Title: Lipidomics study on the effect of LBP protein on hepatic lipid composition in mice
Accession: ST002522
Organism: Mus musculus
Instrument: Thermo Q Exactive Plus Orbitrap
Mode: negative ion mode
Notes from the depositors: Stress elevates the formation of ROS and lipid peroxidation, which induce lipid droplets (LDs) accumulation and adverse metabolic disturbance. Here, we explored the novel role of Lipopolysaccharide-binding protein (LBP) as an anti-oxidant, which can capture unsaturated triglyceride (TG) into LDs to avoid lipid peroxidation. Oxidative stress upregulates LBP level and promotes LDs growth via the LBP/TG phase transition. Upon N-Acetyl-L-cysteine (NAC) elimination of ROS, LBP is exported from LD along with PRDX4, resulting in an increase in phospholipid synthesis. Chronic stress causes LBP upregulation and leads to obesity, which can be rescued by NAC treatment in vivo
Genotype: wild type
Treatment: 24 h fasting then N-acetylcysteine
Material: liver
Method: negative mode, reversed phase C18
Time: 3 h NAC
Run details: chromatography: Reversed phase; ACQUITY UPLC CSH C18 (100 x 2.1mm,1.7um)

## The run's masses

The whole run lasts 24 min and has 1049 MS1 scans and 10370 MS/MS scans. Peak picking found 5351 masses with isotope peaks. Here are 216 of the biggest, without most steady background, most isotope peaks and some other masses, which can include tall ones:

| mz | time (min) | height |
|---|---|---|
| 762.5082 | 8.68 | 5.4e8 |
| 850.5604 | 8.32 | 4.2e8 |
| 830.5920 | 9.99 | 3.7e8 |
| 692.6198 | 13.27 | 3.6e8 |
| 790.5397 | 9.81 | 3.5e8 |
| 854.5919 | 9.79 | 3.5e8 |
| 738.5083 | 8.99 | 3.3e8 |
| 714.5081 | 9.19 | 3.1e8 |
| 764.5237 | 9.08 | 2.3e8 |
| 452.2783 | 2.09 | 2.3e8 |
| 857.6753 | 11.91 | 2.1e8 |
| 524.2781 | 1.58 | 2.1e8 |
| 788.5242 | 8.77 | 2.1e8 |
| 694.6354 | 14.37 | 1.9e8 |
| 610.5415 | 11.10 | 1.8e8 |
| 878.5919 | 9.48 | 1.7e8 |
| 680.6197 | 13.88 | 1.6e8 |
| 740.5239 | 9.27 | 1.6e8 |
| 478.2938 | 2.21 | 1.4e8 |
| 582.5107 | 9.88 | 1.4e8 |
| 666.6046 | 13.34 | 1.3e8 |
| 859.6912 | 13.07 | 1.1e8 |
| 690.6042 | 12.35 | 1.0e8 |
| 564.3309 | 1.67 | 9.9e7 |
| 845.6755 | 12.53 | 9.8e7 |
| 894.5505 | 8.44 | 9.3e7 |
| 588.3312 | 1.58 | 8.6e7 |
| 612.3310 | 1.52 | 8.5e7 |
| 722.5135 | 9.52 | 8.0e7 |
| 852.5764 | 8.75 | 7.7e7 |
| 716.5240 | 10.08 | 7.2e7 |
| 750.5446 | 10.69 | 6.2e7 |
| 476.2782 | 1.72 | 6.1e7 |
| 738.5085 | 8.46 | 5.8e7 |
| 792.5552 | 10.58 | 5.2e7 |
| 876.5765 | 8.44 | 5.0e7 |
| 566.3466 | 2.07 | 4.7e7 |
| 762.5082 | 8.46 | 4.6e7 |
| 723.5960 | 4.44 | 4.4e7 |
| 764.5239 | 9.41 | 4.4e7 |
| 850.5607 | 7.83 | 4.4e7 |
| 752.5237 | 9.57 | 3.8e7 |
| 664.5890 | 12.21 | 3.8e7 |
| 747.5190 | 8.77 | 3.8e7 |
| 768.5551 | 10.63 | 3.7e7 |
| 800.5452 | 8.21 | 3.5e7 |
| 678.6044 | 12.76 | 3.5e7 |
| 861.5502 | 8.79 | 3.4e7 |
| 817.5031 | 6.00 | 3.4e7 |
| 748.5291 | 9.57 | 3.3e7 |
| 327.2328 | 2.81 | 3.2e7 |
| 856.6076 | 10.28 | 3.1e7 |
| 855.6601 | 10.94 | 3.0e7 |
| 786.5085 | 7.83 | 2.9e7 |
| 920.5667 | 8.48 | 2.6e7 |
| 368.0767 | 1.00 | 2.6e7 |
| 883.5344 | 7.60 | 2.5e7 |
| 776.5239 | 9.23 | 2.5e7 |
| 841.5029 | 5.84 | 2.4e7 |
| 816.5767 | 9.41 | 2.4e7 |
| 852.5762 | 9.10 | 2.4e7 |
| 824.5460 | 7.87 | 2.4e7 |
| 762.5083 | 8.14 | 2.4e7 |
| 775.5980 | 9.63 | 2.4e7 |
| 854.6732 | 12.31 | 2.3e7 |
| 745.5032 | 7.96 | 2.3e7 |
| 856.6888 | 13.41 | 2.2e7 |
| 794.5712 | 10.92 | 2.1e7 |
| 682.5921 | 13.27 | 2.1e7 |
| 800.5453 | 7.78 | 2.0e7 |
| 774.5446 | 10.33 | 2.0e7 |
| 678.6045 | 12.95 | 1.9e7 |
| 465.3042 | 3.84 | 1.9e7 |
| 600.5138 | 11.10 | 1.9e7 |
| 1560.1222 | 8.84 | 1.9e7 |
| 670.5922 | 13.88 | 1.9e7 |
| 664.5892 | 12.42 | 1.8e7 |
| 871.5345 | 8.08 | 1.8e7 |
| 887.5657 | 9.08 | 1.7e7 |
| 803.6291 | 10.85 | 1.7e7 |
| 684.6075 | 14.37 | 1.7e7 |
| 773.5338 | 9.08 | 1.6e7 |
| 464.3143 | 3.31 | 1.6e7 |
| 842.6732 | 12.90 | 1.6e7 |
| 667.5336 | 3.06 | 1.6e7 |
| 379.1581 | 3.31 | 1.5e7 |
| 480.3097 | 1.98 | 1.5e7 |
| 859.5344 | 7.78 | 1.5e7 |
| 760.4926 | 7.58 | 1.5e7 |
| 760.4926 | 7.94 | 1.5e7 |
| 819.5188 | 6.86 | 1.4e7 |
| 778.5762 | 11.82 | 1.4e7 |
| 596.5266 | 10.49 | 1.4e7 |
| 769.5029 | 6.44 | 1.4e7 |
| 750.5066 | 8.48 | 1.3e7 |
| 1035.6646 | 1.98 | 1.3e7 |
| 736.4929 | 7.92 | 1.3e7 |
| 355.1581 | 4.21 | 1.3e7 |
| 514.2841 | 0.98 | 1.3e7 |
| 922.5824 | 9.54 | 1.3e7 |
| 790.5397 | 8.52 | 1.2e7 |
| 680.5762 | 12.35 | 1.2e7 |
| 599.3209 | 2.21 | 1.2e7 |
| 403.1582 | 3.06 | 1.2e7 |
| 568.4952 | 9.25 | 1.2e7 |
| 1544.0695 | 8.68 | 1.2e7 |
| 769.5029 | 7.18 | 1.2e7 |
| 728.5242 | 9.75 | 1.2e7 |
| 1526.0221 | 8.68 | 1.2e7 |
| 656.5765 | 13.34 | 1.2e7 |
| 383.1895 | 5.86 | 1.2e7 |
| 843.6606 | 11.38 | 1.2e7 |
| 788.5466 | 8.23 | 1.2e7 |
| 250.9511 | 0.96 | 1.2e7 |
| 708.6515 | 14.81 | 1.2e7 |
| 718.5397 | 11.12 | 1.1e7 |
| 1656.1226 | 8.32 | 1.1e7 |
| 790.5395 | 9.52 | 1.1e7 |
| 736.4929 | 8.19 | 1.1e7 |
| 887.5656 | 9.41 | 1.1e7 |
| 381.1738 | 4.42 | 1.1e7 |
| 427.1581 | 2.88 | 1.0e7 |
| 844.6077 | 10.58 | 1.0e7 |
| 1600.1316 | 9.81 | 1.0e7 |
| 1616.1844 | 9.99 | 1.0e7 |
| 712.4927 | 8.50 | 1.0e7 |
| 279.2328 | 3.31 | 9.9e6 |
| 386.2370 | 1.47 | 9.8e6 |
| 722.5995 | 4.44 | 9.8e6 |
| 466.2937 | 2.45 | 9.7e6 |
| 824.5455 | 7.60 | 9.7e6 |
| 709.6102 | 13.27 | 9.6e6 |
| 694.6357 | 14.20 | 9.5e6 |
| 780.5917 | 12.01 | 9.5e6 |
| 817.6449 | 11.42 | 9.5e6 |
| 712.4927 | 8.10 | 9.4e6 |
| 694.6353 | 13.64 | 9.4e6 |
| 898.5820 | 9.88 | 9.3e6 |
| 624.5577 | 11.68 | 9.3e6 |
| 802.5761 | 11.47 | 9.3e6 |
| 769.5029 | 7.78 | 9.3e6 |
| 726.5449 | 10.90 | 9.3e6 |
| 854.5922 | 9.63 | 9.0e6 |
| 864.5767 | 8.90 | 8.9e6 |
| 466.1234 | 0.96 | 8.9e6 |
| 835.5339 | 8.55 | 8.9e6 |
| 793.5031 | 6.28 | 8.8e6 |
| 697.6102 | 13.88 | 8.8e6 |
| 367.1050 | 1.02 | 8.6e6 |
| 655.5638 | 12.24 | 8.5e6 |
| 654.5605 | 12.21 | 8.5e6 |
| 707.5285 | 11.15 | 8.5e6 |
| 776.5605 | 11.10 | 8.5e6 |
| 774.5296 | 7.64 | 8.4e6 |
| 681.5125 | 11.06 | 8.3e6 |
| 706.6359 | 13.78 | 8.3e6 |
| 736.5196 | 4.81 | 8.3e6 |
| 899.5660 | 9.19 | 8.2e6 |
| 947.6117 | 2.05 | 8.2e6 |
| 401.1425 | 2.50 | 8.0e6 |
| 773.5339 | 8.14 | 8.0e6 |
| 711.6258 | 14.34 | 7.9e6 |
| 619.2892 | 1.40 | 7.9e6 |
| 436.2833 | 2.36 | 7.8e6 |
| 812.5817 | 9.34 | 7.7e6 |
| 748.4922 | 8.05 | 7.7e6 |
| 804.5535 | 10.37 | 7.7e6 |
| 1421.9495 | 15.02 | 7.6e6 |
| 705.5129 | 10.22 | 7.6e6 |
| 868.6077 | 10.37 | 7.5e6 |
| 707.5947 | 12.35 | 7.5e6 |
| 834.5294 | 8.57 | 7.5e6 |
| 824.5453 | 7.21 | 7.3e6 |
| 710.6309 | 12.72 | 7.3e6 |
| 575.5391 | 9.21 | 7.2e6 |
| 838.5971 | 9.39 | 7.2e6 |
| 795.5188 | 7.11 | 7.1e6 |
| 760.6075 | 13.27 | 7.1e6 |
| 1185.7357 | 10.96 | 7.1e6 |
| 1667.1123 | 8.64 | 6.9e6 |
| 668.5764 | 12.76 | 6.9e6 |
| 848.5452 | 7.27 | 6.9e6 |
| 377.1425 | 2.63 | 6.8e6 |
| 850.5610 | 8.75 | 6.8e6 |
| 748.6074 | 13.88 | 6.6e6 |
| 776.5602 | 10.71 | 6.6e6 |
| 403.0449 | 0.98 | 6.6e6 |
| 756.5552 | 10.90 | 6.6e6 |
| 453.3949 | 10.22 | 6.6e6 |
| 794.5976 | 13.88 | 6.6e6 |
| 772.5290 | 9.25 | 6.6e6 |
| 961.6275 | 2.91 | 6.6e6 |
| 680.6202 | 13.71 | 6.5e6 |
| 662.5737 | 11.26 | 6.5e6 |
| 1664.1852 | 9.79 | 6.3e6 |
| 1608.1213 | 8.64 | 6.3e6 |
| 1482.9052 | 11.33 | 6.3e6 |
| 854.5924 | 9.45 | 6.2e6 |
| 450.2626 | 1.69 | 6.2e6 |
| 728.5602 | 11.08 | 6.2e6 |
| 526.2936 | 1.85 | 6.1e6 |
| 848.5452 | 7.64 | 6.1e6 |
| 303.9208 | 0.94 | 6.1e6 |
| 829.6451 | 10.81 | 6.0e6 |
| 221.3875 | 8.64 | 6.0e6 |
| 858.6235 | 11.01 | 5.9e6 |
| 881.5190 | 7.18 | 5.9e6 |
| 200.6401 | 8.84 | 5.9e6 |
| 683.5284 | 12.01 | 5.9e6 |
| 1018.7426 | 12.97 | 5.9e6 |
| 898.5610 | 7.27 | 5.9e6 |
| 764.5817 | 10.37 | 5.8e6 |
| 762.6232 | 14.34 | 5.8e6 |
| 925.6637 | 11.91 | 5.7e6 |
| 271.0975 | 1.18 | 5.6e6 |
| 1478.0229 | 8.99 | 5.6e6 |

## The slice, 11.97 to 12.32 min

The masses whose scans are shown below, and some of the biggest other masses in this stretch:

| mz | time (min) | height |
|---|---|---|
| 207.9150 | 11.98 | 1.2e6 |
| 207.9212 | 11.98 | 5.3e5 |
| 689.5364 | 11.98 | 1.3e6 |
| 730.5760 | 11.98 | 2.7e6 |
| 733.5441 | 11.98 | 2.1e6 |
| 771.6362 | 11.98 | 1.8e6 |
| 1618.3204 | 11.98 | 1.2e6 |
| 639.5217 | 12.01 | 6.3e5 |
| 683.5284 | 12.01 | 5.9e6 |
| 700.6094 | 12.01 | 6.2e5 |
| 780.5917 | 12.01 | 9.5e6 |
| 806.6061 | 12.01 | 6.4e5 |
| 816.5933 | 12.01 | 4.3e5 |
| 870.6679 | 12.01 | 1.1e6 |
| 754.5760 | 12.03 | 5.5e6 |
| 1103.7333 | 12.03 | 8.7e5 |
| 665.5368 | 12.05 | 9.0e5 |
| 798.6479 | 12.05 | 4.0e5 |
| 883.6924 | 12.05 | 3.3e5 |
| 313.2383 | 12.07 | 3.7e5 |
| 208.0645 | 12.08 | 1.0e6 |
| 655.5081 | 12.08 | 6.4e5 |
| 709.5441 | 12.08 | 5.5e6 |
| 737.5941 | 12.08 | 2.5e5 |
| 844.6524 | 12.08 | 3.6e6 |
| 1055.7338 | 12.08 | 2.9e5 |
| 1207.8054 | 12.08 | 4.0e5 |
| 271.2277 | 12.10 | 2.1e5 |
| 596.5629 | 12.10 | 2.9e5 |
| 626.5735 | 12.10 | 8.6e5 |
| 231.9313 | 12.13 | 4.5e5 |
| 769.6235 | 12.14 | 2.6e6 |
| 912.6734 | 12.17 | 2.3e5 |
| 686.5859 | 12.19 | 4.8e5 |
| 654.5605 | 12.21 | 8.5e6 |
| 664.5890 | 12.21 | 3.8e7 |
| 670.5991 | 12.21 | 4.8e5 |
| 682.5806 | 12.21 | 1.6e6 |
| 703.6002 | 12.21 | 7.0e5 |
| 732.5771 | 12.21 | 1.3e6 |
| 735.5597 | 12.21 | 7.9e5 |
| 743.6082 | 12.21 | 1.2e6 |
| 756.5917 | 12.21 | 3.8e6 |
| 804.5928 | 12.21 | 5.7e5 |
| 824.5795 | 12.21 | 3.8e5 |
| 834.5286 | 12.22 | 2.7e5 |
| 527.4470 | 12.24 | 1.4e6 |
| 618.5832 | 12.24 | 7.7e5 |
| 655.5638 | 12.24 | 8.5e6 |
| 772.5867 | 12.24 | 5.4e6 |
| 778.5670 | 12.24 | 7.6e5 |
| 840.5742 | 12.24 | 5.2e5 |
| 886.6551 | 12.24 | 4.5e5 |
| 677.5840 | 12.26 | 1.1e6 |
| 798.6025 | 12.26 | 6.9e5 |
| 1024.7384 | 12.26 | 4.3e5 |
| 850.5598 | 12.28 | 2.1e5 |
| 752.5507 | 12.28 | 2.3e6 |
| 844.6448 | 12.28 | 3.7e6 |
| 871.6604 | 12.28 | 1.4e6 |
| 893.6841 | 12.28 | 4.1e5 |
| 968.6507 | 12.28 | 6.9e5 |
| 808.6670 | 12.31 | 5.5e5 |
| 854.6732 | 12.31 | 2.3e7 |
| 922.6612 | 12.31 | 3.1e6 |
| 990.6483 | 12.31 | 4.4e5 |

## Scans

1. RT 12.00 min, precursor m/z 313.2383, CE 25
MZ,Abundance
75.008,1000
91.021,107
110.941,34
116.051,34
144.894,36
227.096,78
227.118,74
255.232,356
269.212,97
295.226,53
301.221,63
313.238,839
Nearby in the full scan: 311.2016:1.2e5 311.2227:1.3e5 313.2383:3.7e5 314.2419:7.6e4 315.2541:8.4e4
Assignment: Ion C18H33O4-, likely [M-H]- of C18H34O4; structure open.

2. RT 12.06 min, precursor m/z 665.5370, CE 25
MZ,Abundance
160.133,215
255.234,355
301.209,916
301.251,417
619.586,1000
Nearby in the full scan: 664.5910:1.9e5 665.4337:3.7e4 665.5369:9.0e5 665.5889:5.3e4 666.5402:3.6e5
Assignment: Ion formula probably C40H73O7-. A better scan would help confirm this. Some main peaks are unassigned, so the spectrum may be mixed.

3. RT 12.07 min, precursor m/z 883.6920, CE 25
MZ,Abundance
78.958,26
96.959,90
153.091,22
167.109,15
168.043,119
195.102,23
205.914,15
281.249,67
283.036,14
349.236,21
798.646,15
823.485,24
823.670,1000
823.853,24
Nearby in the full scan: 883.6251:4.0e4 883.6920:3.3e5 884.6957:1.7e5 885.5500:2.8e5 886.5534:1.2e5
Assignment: Level 3: SM 44:3;O2 | C49H95N2O6P | [M+HCOO]-. Only the total of carbons and double bonds is known.
Assigned peaks: 168.043: C4H11NO4P-; 281.249: C18H33O2-; 823.670: C48H92N2O6P- (C2H4O2 lost)

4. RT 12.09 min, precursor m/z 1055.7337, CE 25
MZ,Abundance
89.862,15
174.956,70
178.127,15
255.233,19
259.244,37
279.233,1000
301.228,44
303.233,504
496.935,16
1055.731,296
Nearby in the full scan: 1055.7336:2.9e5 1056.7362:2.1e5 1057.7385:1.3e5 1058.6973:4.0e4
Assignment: Ion C62H104O11P-, likely [M-H]- of C62H105O11P; structure open. Class: Glycerophospholipids.
Assigned peaks: 279.233: C18H31O2-; 303.233: C20H31O2-; 1055.731: precursor

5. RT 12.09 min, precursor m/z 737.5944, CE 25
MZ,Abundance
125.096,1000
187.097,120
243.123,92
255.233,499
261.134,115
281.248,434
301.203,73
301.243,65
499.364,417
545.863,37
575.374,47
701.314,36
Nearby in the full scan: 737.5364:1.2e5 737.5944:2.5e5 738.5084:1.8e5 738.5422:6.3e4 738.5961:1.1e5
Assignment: Ion formula probably C44H81O8-.
Assigned peaks: 125.096: C8H13O-; 187.097: C9H15O4-; 243.123: C12H19O5-; 255.233: C16H31O2-; 261.134: C12H21O6-; 281.248: C18H33O2-; 499.364: C28H51O7-

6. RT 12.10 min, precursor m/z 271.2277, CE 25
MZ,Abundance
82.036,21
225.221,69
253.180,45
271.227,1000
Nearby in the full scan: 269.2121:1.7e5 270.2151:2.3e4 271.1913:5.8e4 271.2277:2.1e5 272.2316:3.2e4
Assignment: Ion formula C16H31O3-; adduct and structure open. Class: Fatty Acyls. May be an in-source fragment.
Assigned peaks: 225.221: C15H29O- (CH2O2 lost); 271.227: precursor

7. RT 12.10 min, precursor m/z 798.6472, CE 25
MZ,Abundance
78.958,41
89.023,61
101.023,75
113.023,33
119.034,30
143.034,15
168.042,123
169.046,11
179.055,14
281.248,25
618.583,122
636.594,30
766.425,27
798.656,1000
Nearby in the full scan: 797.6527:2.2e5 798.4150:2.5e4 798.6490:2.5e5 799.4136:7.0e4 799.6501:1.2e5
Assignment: Mass differences fit C6H10O5 to 636.594, C6H12O6 to 618.583. No confident formula. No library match.

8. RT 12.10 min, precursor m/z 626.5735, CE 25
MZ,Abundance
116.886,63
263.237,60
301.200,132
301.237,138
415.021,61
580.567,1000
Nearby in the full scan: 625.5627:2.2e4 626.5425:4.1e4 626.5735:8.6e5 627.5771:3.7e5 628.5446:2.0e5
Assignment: Ion formula C38H76NO5-; adduct and structure open. Class: Sphingolipids.
Assigned peaks: 263.237: C18H31O-; 580.567: C37H74NO3- (CH2O2 lost)

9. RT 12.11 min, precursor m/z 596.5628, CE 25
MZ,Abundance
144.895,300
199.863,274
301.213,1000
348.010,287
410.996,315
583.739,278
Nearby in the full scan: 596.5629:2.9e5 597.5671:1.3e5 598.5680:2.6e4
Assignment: Ion formula probably C37H74NO4-. A better scan would help confirm this. Some main peaks are unassigned, so the spectrum may be mixed.

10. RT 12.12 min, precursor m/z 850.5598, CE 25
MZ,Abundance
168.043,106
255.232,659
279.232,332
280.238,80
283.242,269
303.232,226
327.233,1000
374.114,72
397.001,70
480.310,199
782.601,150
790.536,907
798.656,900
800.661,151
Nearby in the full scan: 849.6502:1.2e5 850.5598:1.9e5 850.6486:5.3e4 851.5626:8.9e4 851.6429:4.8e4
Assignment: Lipid: PC 38:6 (C46H80NO8P, [M+HCOO]-). Sum composition; the individual chains are not resolved.
Assigned peaks: 168.043: C4H11NO4P-; 255.232: C16H31O2-; 279.232: C18H31O2-; 327.233: C22H31O2-; 480.310: C23H47NO7P-; 790.536: C45H77NO8P- (C2H4O2 lost)

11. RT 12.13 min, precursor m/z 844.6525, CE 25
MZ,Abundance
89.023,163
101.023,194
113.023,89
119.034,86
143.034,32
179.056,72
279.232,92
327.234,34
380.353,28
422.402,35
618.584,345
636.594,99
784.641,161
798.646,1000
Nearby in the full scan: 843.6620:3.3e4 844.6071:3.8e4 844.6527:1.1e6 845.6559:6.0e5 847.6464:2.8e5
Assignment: Ion formula C47H90NO11-; adduct and structure open.
Assigned peaks: 179.056: C6H11O6-; 279.232: C18H31O2-; 618.584: C40H76NO3-; 636.594: C40H78NO4-; 798.646: C46H88NO9- (CH2O2 lost)

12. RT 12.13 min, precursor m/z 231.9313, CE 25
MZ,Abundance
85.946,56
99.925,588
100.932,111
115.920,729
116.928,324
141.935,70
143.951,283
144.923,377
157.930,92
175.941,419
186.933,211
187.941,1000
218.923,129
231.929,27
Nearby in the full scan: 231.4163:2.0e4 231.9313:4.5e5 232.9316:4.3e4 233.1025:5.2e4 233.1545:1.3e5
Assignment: Likely inorganic or metal-containing ion.

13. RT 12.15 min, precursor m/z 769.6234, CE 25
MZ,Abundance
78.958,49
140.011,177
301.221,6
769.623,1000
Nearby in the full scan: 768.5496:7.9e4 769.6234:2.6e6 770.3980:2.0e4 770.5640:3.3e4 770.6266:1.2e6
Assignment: Ion C44H86N2O6P-, likely [M-H]- of C44H87N2O6P; structure open. Class: Organic phosphoric acids and derivatives.
Assigned peaks: 140.011: C2H7NO4P-; 769.623: precursor

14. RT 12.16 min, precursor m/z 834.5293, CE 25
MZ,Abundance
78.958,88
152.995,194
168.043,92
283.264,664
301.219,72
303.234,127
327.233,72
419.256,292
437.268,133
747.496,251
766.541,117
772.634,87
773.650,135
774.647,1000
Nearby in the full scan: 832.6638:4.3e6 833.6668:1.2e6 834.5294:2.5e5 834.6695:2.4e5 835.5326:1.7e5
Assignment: Ion formula C46H77NO10P-; adduct and structure open. Class: Glycerophospholipids. The spectrum may be mixed.
Assigned peaks: 152.995: C3H6O5P-; 168.043: C4H11NO4P-; 283.264: C18H35O2-; 327.233: C22H31O2-; 419.256: C21H40O6P-; 437.268: C21H42O7P-; 747.496: C43H72O8P- (C3H5NO2 lost)

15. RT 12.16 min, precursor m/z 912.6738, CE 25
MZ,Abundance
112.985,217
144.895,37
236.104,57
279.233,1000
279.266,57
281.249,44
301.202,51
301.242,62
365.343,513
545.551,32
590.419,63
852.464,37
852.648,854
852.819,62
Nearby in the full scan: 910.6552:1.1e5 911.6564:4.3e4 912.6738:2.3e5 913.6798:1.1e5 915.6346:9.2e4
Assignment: Level 3: PC 18:2_24:1 | C50H94NO8P | [M+HCOO]-.
Assigned peaks: 279.233: C18H31O2-; 281.249: C18H33O2-; 301.202: C16H29O5-; 365.343: C24H45O2-; 590.419: C31H61NO7P-; 852.648: C49H91NO8P- (C2H4O2 lost)

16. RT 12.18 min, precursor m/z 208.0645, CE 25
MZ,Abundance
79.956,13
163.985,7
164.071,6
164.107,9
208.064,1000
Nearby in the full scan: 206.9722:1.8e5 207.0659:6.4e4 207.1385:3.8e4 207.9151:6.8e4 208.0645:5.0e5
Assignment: Ion formula probably C7H14NO4S-.

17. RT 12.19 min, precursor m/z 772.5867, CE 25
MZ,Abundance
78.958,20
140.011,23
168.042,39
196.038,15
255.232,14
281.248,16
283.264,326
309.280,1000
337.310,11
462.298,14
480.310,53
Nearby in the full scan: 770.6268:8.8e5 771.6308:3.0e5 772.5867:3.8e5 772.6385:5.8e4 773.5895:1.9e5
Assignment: PE 18:0_20:1, C43H84NO8P, [M-H]-; phosphatidylethanolamine by its class-specific fragments.
Assigned peaks: 283.264: C18H35O2-; 309.280: C20H37O2-; 480.310: C23H47NO7P-

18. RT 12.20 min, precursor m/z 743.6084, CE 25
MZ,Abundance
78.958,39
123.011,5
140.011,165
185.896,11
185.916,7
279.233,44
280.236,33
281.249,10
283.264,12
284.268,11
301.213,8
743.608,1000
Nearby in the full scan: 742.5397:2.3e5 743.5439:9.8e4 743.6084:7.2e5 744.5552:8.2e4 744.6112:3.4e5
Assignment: [M-H]- of PE-Cer 40:1;O2, C42H85N2O6P.
Assigned peaks: 140.011: C2H7NO4P-; 279.233: C18H31O2-; 283.264: C18H35O2-; 743.608: precursor

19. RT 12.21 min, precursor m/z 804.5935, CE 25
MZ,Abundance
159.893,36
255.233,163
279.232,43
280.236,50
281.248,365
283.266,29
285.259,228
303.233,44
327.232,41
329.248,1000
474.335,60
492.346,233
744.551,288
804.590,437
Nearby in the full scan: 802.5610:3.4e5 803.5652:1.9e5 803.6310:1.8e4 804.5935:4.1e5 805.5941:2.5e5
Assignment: Ion C47H83NO7P-, likely [M-H]- of C47H84NO7P; structure open. Class: Glycerophospholipids.
Assigned peaks: 255.233: C16H31O2-; 279.232: C18H31O2-; 281.248: C18H33O2-; 285.259: C21H33-; 303.233: C20H31O2-; 327.232: C22H31O2-; 329.248: C22H33O2-; 474.335: C25H49NO5P-; 492.346: C25H51NO6P-; 804.590: precursor

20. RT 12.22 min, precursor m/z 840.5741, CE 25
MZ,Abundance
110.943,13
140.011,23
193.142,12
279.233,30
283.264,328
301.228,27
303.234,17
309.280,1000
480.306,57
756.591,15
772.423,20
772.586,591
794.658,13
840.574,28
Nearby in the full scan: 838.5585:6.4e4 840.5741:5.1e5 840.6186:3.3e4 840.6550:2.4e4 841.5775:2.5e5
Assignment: Elutes with scan 17, and together they fit one molecule, C43H84NO8P, as [M-H]- there and [M-H+HCOONa]- here. Tentatively the lipid PE 38:1 (C43H84NO8P, [M-H+HCOONa]-). This ion alone may not settle the call.
Assigned peaks: 283.264: C18H35O2-; 309.280: C20H37O2-; 480.306: C21H48NNaO7P-; 772.586: C43H83NO8P- (CHNaO2 lost); 840.574: precursor

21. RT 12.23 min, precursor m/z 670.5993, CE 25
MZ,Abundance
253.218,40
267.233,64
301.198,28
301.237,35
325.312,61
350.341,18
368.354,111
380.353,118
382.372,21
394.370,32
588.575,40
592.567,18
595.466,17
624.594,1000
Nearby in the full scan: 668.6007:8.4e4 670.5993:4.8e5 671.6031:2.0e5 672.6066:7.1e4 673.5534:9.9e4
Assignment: Ion formula C40H80NO6-; adduct and structure open. Class: Sphingolipids.
Assigned peaks: 253.218: C16H29O2-; 267.233: C17H31O2-; 325.312: C21H41O2-; 380.353: C24H46NO2-; 624.594: C39H78NO4- (CH2O2 lost)

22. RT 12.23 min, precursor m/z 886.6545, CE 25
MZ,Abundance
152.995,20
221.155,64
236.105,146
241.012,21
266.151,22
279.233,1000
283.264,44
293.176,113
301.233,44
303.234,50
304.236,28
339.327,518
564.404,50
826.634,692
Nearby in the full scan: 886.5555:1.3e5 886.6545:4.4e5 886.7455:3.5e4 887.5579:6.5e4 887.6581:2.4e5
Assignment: The fragments point to phosphatidylcholine: PC 18:2_22:0, C48H92NO8P, [M+HCOO]-.
Assigned peaks: 221.155: C14H21O2-; 236.105: C9H19NO4P-; 279.233: C18H31O2-; 283.264: C18H35O2-; 293.176: C17H25O4-; 339.327: C22H43O2-; 564.404: C29H59NO7P-; 826.634: C47H89NO8P- (C2H4O2 lost)

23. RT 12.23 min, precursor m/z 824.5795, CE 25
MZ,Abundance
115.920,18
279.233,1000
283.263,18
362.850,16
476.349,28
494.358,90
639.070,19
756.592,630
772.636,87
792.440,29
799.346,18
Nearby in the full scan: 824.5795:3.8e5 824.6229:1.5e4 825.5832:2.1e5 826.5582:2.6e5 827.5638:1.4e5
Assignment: Ion formula probably C44H84NNaO9P-. This ion alone may not settle the call.
Assigned peaks: 279.233: C18H31O2-; 756.592: C43H83NO7P- (CHNaO2 lost)

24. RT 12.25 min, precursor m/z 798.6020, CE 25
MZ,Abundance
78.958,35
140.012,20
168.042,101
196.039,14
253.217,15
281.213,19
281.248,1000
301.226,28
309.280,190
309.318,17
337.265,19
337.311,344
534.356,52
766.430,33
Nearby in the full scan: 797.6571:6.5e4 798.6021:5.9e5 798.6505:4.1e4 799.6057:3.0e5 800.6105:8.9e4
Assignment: Lipid: PE 40:2 (C45H86NO8P, [M-H]-).
Assigned peaks: 168.042: C4H11NO4P-; 281.248: C18H33O2-; 309.280: C20H37O2-; 337.311: C22H41O2-; 534.356: C27H53NO7P-

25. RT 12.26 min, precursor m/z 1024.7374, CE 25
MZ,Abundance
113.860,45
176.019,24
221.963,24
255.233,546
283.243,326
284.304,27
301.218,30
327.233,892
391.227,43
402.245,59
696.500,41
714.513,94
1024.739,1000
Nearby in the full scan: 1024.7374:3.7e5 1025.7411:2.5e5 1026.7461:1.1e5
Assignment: Ion C61H103NO9P-, likely [M-H]- of C61H104NO9P; structure open. Class: Glycerophospholipids.
Chance of each structure for C61H104NO9P [M-H]-: CCC=CCC=CCC=CCC=CCC=CCC=CCCC(=O)OC(COC(=O)CCCCCCCCCCCCCCC)COP(=O)(O)OCCNC(=O)CCCCCCCC=CCC=CCCCCC 46%; CCC=CCC=CCC=CCC=CCC=CCC=CCCC(=O)OCC(COP(=O)(O)OCCNC(=O)CCCCCCCC=CCC=CCCCCC)OC(=O)CCCCCCCCCCCCCCC 11%; none of these 43%
Assigned peaks: 255.233: C16H31O2-; 283.243: C21H31-; 327.233: C22H31O2-; 391.227: C26H31O3-; 714.513: C47H71O3P-•; 1024.739: precursor

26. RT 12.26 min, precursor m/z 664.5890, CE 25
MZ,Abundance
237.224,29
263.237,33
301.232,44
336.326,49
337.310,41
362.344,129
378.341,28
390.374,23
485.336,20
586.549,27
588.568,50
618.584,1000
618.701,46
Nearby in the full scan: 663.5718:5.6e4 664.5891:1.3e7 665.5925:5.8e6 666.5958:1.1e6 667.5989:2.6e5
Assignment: Ion formula C41H78NO5-; adduct and structure open. Class: Sphingolipids.
Assigned peaks: 336.326: C22H42NO-; 337.310: C22H41O2-; 618.584: C40H76NO3- (CH2O2 lost)

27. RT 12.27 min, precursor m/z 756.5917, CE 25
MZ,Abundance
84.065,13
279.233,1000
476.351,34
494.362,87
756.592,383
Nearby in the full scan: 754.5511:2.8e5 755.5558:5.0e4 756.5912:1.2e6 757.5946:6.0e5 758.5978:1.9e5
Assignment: Ion C43H83NO7P-, likely [M-H]- of C43H84NO7P; structure open. Class: Glycerophospholipids.
Assigned peaks: 279.233: C18H31O2-; 494.362: C25H53NO6P-; 756.592: precursor

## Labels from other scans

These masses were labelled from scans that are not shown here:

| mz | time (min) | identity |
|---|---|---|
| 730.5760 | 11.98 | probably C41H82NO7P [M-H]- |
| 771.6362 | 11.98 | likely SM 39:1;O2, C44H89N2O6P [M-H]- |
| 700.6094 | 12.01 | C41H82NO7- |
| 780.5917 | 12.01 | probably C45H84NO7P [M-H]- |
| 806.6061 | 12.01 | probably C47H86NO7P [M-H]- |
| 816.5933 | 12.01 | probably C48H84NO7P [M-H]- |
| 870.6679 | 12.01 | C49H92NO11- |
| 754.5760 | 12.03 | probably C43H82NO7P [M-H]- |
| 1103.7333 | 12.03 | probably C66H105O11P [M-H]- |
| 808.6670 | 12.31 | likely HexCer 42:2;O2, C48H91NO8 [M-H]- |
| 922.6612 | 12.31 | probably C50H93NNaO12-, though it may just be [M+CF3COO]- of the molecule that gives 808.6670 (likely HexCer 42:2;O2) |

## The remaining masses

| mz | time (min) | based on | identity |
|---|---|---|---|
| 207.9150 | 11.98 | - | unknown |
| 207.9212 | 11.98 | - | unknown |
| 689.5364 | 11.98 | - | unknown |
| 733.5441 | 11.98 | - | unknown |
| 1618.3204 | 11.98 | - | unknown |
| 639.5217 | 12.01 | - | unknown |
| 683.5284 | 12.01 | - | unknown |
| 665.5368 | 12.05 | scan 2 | tentatively C40H73O7- (the spectrum may be mixed) |
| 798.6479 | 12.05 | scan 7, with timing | probably an in-source fragment of the molecule that gives 844.6524 (C47H90NO11-) |
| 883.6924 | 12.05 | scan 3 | SM 44:3;O2, C49H95N2O6P [M+HCOO]- |
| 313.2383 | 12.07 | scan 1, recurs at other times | probably C18H34O4 [M-H]- (perhaps background, or a peak's tail) |
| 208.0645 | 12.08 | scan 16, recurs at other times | tentatively C7H14NO4S- (perhaps background, or a peak's tail) |
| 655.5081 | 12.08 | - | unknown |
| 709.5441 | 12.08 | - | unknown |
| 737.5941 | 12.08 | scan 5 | tentatively C44H81O8- |
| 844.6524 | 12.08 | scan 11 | C47H90NO11- |
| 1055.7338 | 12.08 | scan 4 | probably C62H105O11P [M-H]- |
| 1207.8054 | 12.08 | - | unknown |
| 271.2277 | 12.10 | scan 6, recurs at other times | C16H31O3- (perhaps background, or a peak's tail) |
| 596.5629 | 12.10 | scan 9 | tentatively C37H74NO4- (the spectrum may be mixed) |
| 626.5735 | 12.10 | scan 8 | C38H76NO5- |
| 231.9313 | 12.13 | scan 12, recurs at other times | probably an inorganic or metal-containing ion (perhaps background, or a peak's tail) |
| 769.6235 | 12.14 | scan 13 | probably C44H87N2O6P [M-H]- |
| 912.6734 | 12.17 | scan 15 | PC 18:2_24:1, C50H94NO8P [M+HCOO]- |
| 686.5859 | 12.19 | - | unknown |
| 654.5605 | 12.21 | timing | probably [M+Cl]- of the molecule that gives 664.5890 (C40H77NO3) |
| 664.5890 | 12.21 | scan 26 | C41H78NO5-, which with 618.5832, 654.5605 and 732.5771 fits [M+HCOO]- of C40H77NO3 |
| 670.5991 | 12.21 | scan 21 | C40H80NO6- |
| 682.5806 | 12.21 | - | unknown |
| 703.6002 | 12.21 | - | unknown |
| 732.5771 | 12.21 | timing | probably [M+HCOO+HCOONa]- of the molecule that gives 664.5890 (C40H77NO3) |
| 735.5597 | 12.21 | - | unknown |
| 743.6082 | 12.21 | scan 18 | PE-Cer 40:1;O2, C42H85N2O6P [M-H]- |
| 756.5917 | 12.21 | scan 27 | probably C43H84NO7P [M-H]- |
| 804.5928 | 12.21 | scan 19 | probably C47H84NO7P [M-H]- |
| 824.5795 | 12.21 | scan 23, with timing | probably [M-H+HCOONa]- of the molecule that gives 756.5917 (C43H84NO7P) |
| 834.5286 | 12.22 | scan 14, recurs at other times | C46H77NO10P- (the spectrum may be mixed) (perhaps background, or a peak's tail) |
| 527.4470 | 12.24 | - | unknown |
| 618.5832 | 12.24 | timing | probably [M-H]- of the molecule that gives 664.5890 (C40H77NO3) |
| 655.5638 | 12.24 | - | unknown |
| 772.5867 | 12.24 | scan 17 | PE 18:0_20:1, C43H84NO8P [M-H]- |
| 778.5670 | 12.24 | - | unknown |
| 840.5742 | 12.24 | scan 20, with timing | probably [M-H+HCOONa]- of the molecule that gives 772.5867 (PE 18:0_20:1) |
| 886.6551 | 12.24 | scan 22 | PC 18:2_22:0, C48H92NO8P [M+HCOO]- |
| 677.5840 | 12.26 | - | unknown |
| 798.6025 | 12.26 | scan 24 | PE 40:2, C45H86NO8P [M-H]- |
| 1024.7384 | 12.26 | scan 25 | probably C61H104NO9P [M-H]- |
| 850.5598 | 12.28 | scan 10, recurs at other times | PC 38:6, C46H80NO8P [M+HCOO]- (perhaps background, or a peak's tail) |
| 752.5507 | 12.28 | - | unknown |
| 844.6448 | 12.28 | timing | probably [M+Cl]- of the molecule that gives 808.6670 (likely HexCer 42:2;O2) |
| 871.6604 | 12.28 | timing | probably [M+NO3]- of the molecule that gives 808.6670 (likely HexCer 42:2;O2) |
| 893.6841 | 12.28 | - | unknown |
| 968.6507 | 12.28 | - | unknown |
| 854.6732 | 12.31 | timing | probably [M+HCOO]- of the molecule that gives 808.6670 (likely HexCer 42:2;O2) |
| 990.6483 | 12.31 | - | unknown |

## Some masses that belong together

- At 12.21 min, 2 masses probably come from one molecule, C43H84NO7P: 756.5917 [M-H]- and 824.5795 [M-H+HCOONa]-.
- At 12.21 min, 4 masses probably come from one molecule, C40H77NO3: 664.5890 [M+HCOO]-, 618.5832 [M-H]-, 654.5605 [M+Cl]- and 732.5771 [M+HCOO+HCOONa]-.
- At 12.24 min, 2 masses probably come from one molecule, PE 18:0_20:1 (C43H84NO8P): 772.5867 [M-H]- and 840.5742 [M-H+HCOONa]-.
- At 12.31 min, 4 masses probably come from one molecule, likely HexCer 42:2;O2 (C48H91NO8): 808.6670 [M-H]-, 854.6732 [M+HCOO]-, 844.6448 [M+Cl]- and 871.6604 [M+NO3]-.